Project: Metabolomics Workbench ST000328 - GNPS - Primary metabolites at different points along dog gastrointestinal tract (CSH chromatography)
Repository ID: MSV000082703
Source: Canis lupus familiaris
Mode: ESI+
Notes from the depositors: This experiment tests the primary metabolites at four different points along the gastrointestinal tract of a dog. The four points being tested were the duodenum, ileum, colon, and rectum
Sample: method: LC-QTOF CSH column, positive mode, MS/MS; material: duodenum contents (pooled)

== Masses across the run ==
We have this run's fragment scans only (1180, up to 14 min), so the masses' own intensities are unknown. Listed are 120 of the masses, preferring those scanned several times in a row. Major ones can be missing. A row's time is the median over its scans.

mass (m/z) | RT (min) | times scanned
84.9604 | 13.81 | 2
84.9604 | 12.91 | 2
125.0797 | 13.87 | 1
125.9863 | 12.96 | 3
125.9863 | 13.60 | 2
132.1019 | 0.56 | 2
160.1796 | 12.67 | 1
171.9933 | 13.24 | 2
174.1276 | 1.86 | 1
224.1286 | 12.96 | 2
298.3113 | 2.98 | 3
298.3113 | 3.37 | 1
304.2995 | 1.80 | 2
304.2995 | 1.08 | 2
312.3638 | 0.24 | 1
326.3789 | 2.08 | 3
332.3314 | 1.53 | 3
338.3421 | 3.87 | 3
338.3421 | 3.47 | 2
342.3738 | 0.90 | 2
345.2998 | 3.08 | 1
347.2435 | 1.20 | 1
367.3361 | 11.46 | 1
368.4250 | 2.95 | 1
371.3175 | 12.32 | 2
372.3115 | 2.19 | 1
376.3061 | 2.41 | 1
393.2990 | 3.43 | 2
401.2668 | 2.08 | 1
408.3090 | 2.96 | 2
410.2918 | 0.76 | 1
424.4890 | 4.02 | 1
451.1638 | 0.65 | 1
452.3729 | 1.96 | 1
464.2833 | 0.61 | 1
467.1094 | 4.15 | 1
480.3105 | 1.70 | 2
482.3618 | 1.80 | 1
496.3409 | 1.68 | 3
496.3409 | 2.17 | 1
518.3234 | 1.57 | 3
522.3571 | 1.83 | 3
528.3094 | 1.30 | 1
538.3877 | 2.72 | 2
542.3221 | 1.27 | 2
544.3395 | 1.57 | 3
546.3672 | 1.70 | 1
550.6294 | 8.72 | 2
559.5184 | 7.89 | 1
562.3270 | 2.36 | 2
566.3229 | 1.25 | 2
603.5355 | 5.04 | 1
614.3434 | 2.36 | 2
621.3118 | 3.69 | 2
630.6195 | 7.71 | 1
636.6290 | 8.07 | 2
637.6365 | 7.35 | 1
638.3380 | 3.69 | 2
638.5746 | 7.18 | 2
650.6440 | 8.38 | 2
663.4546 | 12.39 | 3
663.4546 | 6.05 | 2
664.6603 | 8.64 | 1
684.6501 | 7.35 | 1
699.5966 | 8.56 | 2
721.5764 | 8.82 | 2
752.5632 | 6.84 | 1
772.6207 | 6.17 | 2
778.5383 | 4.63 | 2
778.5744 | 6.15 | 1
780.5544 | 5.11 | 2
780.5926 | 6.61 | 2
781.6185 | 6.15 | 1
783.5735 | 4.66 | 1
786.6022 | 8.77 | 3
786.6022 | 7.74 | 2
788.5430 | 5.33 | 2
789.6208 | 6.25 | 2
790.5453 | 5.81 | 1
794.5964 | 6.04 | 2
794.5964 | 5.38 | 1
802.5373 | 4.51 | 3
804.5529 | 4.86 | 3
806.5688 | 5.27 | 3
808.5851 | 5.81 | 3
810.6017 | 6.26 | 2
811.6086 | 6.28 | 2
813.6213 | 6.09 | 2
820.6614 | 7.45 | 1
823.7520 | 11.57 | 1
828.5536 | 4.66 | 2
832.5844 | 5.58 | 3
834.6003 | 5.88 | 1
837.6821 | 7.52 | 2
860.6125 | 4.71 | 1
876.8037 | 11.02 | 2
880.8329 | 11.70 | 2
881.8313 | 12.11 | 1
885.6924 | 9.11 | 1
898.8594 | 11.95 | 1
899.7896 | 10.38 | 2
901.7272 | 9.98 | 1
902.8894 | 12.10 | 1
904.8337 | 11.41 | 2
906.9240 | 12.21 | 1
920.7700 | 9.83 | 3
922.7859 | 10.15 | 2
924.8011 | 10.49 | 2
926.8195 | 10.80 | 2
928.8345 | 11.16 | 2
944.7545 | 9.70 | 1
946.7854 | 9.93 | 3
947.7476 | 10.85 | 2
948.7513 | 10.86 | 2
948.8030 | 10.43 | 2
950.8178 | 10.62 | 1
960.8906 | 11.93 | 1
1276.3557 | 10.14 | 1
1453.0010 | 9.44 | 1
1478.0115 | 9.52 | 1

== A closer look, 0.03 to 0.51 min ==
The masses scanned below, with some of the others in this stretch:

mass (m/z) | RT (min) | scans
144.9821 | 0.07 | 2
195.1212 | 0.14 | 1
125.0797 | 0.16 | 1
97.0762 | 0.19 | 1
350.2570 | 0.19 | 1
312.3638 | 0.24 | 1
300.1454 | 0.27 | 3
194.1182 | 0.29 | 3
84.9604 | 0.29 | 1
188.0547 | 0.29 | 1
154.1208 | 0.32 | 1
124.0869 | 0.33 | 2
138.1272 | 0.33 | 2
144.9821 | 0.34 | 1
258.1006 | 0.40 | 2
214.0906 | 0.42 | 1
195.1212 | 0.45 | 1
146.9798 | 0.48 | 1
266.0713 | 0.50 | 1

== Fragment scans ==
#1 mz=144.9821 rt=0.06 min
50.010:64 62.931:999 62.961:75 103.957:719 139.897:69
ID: Likely inorganic or metal-containing ion.

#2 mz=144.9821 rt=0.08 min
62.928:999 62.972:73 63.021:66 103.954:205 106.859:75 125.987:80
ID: Likely inorganic or metal-containing ion. A better scan would help confirm this.

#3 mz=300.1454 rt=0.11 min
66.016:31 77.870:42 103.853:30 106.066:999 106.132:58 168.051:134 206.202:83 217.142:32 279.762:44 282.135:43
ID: Candidate ion formulas, none certain: C14H22NO6+ 0.77. Top candidate: [M+H]+ of C14H21NO6. If C14H22NO6+: fragments: 282.135 C14H20NO5+, 168.051 C4H10NO6+, 106.066 C7H8N+. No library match.

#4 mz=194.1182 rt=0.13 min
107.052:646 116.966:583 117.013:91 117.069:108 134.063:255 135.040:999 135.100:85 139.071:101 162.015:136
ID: Composition C11H16NO2+; not identified further. Some main peaks are unassigned, so the spectrum may be mixed.

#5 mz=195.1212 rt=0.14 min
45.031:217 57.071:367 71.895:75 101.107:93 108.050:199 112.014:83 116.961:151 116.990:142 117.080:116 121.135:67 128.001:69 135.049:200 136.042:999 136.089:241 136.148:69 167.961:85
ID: Ion formula probably C11H16NO2+. What was isolated is the M+1 isotope of that ion.

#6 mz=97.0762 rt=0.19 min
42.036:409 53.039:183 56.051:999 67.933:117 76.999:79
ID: Composition C5H9N2+; not identified further.

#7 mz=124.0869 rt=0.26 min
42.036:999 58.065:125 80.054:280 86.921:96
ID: Composition C6H10N3+; not identified further. A better scan would help confirm this. Some main peaks are unassigned, so the spectrum may be mixed.

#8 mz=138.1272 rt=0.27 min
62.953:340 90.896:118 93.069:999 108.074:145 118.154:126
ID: Ion formula probably C9H16N+. A better scan would help confirm this.

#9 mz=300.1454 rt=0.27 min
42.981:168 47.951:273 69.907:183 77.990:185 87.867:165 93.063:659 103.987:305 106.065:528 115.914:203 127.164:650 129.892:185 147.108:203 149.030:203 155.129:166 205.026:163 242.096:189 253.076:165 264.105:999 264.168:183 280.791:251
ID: Mass differences fit HCl to 264.168. Fragments with one fitting formula: 106.065 C7H8N+. No confident formula. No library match.

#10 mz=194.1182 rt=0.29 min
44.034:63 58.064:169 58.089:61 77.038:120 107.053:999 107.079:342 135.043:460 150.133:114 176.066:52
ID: Composition C11H16NO2+; not identified further. A better scan would help confirm this. Some main peaks are unassigned, so the spectrum may be mixed.

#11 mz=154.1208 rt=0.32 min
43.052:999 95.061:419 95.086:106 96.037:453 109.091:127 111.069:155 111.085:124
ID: Fragments with one fitting formula: 95.061 C5H7N2+. No confident formula. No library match.

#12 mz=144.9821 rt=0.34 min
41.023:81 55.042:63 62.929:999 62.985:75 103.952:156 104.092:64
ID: Likely inorganic or metal-containing ion.

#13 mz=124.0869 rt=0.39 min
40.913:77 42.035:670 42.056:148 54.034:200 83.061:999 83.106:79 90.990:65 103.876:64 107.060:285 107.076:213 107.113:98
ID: Composition C6H10N3+; not identified further.
Fragment ions: 42.035 C2H4N+ (loss of C4H6N2); 54.034 C3H4N+ (loss of C3H6N2); 83.061 C4H7N2+ (loss of C2H3N); 107.060 C6H7N2+ (loss of NH3)

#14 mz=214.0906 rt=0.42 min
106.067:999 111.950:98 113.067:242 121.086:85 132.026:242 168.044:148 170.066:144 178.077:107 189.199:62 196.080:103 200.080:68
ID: Mass differences fit H2O to 196.080. No confident formula. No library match.

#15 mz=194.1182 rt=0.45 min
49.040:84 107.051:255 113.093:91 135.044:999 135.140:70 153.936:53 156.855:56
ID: Composition C11H16NO2+; not identified further.
Fragment ions: 135.044 C8H7O2+ (loss of C3H9N)

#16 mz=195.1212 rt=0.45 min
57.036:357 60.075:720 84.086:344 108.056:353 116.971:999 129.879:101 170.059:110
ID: Composition C11H16NO2+; not identified further. What was isolated is the M+1 isotope of that ion.

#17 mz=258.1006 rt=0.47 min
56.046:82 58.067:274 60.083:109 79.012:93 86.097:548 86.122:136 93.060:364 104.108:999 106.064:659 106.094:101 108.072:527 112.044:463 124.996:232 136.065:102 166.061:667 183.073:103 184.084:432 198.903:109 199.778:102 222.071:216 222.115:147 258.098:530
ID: Fragments with one fitting formula: 104.108 C5H14NO+, 86.097 C5H12N+. Often a marker: 104.108 (choline), 86.097 (leucine or isoleucine immonium); isomers are possible. No confident formula. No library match.

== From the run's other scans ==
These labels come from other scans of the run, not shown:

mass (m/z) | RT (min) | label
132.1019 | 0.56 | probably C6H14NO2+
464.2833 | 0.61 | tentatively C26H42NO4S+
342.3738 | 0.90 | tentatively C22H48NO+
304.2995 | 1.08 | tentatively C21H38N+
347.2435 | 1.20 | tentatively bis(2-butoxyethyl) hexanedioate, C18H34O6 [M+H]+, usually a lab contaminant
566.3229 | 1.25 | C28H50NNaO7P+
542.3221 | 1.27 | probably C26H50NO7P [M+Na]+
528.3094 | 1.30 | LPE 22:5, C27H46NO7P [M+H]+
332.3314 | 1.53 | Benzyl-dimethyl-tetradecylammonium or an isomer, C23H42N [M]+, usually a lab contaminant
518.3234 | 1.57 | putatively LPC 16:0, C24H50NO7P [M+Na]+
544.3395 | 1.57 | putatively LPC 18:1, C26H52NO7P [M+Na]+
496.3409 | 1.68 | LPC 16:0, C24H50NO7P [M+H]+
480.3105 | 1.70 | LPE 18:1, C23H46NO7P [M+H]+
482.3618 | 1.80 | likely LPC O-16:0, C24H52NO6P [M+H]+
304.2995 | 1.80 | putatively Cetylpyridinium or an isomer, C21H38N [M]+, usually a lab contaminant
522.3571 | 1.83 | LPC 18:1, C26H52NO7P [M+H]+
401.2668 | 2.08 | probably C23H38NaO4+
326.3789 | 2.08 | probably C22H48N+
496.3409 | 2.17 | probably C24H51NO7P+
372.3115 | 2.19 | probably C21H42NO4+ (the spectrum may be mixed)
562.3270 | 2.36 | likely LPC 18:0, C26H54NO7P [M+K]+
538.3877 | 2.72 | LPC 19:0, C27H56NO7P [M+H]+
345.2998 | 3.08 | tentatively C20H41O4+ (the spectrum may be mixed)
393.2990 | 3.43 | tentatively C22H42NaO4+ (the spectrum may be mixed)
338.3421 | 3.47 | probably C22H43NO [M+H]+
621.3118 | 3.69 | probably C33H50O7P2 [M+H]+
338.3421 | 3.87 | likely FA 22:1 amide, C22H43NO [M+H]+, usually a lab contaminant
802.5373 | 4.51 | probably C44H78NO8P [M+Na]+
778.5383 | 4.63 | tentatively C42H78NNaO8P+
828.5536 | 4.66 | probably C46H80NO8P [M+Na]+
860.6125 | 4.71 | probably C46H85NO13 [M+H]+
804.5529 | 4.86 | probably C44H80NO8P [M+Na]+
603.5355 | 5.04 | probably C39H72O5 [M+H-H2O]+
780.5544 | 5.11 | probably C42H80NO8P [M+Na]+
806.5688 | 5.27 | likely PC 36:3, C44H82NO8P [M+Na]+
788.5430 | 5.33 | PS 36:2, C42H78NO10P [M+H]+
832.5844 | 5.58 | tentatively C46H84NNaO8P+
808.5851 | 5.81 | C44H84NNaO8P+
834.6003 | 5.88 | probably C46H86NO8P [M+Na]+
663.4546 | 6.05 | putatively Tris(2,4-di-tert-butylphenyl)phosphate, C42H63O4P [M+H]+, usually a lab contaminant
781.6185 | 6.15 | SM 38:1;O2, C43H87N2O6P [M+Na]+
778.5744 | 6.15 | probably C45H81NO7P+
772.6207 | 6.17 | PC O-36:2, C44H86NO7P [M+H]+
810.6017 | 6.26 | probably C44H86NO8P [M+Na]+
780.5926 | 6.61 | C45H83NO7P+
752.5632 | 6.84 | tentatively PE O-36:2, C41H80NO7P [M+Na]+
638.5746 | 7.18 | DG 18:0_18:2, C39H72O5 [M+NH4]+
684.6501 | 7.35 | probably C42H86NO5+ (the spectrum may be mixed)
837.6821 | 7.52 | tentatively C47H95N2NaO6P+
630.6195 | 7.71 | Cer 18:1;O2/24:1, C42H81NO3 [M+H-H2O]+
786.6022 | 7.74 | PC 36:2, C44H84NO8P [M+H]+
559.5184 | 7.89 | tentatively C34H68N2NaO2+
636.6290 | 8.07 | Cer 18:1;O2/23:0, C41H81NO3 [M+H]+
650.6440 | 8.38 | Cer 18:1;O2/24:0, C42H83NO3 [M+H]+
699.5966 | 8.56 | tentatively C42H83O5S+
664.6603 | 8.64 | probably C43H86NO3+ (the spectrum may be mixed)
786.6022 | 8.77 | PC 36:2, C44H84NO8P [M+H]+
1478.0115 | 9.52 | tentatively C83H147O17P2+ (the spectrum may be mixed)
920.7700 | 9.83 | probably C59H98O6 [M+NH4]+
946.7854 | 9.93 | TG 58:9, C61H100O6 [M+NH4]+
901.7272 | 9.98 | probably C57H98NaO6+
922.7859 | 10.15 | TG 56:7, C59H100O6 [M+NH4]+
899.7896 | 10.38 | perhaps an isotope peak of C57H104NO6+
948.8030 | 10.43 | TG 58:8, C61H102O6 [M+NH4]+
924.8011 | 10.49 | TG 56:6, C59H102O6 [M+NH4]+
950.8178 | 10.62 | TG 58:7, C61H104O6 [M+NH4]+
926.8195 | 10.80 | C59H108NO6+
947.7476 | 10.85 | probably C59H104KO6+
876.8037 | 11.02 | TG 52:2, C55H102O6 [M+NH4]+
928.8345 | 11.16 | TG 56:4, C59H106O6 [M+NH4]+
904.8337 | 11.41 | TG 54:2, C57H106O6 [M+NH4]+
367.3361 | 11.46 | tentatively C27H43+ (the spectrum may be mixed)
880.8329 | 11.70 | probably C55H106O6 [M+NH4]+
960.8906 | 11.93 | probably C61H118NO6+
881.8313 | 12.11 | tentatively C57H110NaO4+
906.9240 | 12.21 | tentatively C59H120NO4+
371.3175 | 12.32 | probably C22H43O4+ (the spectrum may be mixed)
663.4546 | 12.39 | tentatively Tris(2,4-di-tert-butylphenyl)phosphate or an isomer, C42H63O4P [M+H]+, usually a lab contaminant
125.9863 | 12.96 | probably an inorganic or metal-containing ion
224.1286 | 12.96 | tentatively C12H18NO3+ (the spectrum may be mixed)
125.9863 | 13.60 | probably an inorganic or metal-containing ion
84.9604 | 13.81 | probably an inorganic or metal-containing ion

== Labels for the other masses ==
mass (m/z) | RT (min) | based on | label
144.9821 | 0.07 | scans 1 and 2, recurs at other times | probably an inorganic or metal-containing ion (perhaps background, or a peak's tail)
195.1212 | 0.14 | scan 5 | perhaps an isotope peak of C11H16NO2+
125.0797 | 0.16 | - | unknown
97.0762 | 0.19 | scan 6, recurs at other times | probably C5H9N2+ (perhaps background, or a peak's tail)
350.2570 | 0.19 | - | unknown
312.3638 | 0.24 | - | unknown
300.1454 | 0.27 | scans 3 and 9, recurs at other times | unknown (perhaps background, or a peak's tail)
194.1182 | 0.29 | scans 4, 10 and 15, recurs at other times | probably C11H16NO2+ (the spectrum may be mixed) (perhaps background, or a peak's tail)
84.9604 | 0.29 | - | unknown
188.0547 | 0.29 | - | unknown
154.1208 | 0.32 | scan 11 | unknown
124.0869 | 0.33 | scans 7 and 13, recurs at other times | probably C6H10N3+ (the spectrum may be mixed) (perhaps background, or a peak's tail)
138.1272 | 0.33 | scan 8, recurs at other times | tentatively C9H16N+ (perhaps background, or a peak's tail)
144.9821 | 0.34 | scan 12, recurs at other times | probably an inorganic or metal-containing ion (perhaps background, or a peak's tail)
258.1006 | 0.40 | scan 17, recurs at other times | unknown (perhaps background, or a peak's tail)
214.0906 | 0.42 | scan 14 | unknown
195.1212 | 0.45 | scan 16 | perhaps an isotope peak of C11H16NO2+
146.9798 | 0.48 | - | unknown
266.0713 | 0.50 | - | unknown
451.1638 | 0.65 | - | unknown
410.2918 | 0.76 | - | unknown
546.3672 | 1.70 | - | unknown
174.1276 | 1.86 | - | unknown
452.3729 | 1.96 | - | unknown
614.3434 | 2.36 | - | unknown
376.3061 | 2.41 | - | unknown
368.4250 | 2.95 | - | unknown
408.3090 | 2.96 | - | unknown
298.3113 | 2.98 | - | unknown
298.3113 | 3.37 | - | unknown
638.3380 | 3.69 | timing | probably [M+NH4]+ of the molecule that gives 621.3118 (C33H50O7P2)
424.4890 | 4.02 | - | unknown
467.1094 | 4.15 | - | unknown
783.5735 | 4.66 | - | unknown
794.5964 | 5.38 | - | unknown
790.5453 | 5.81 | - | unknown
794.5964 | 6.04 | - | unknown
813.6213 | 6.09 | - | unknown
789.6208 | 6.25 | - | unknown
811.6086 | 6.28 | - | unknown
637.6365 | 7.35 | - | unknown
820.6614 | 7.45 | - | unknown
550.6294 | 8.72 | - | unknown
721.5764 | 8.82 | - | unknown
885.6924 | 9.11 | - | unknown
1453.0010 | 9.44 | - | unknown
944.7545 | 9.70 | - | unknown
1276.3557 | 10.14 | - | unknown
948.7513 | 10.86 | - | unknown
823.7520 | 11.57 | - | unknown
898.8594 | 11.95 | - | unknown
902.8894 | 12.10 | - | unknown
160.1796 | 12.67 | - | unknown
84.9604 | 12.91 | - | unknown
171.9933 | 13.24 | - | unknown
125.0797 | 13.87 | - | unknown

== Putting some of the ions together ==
- At 3.69 min, 2 masses probably come from one molecule, C33H50O7P2: 621.3118 [M+H]+ and 638.3380 [M+NH4]+.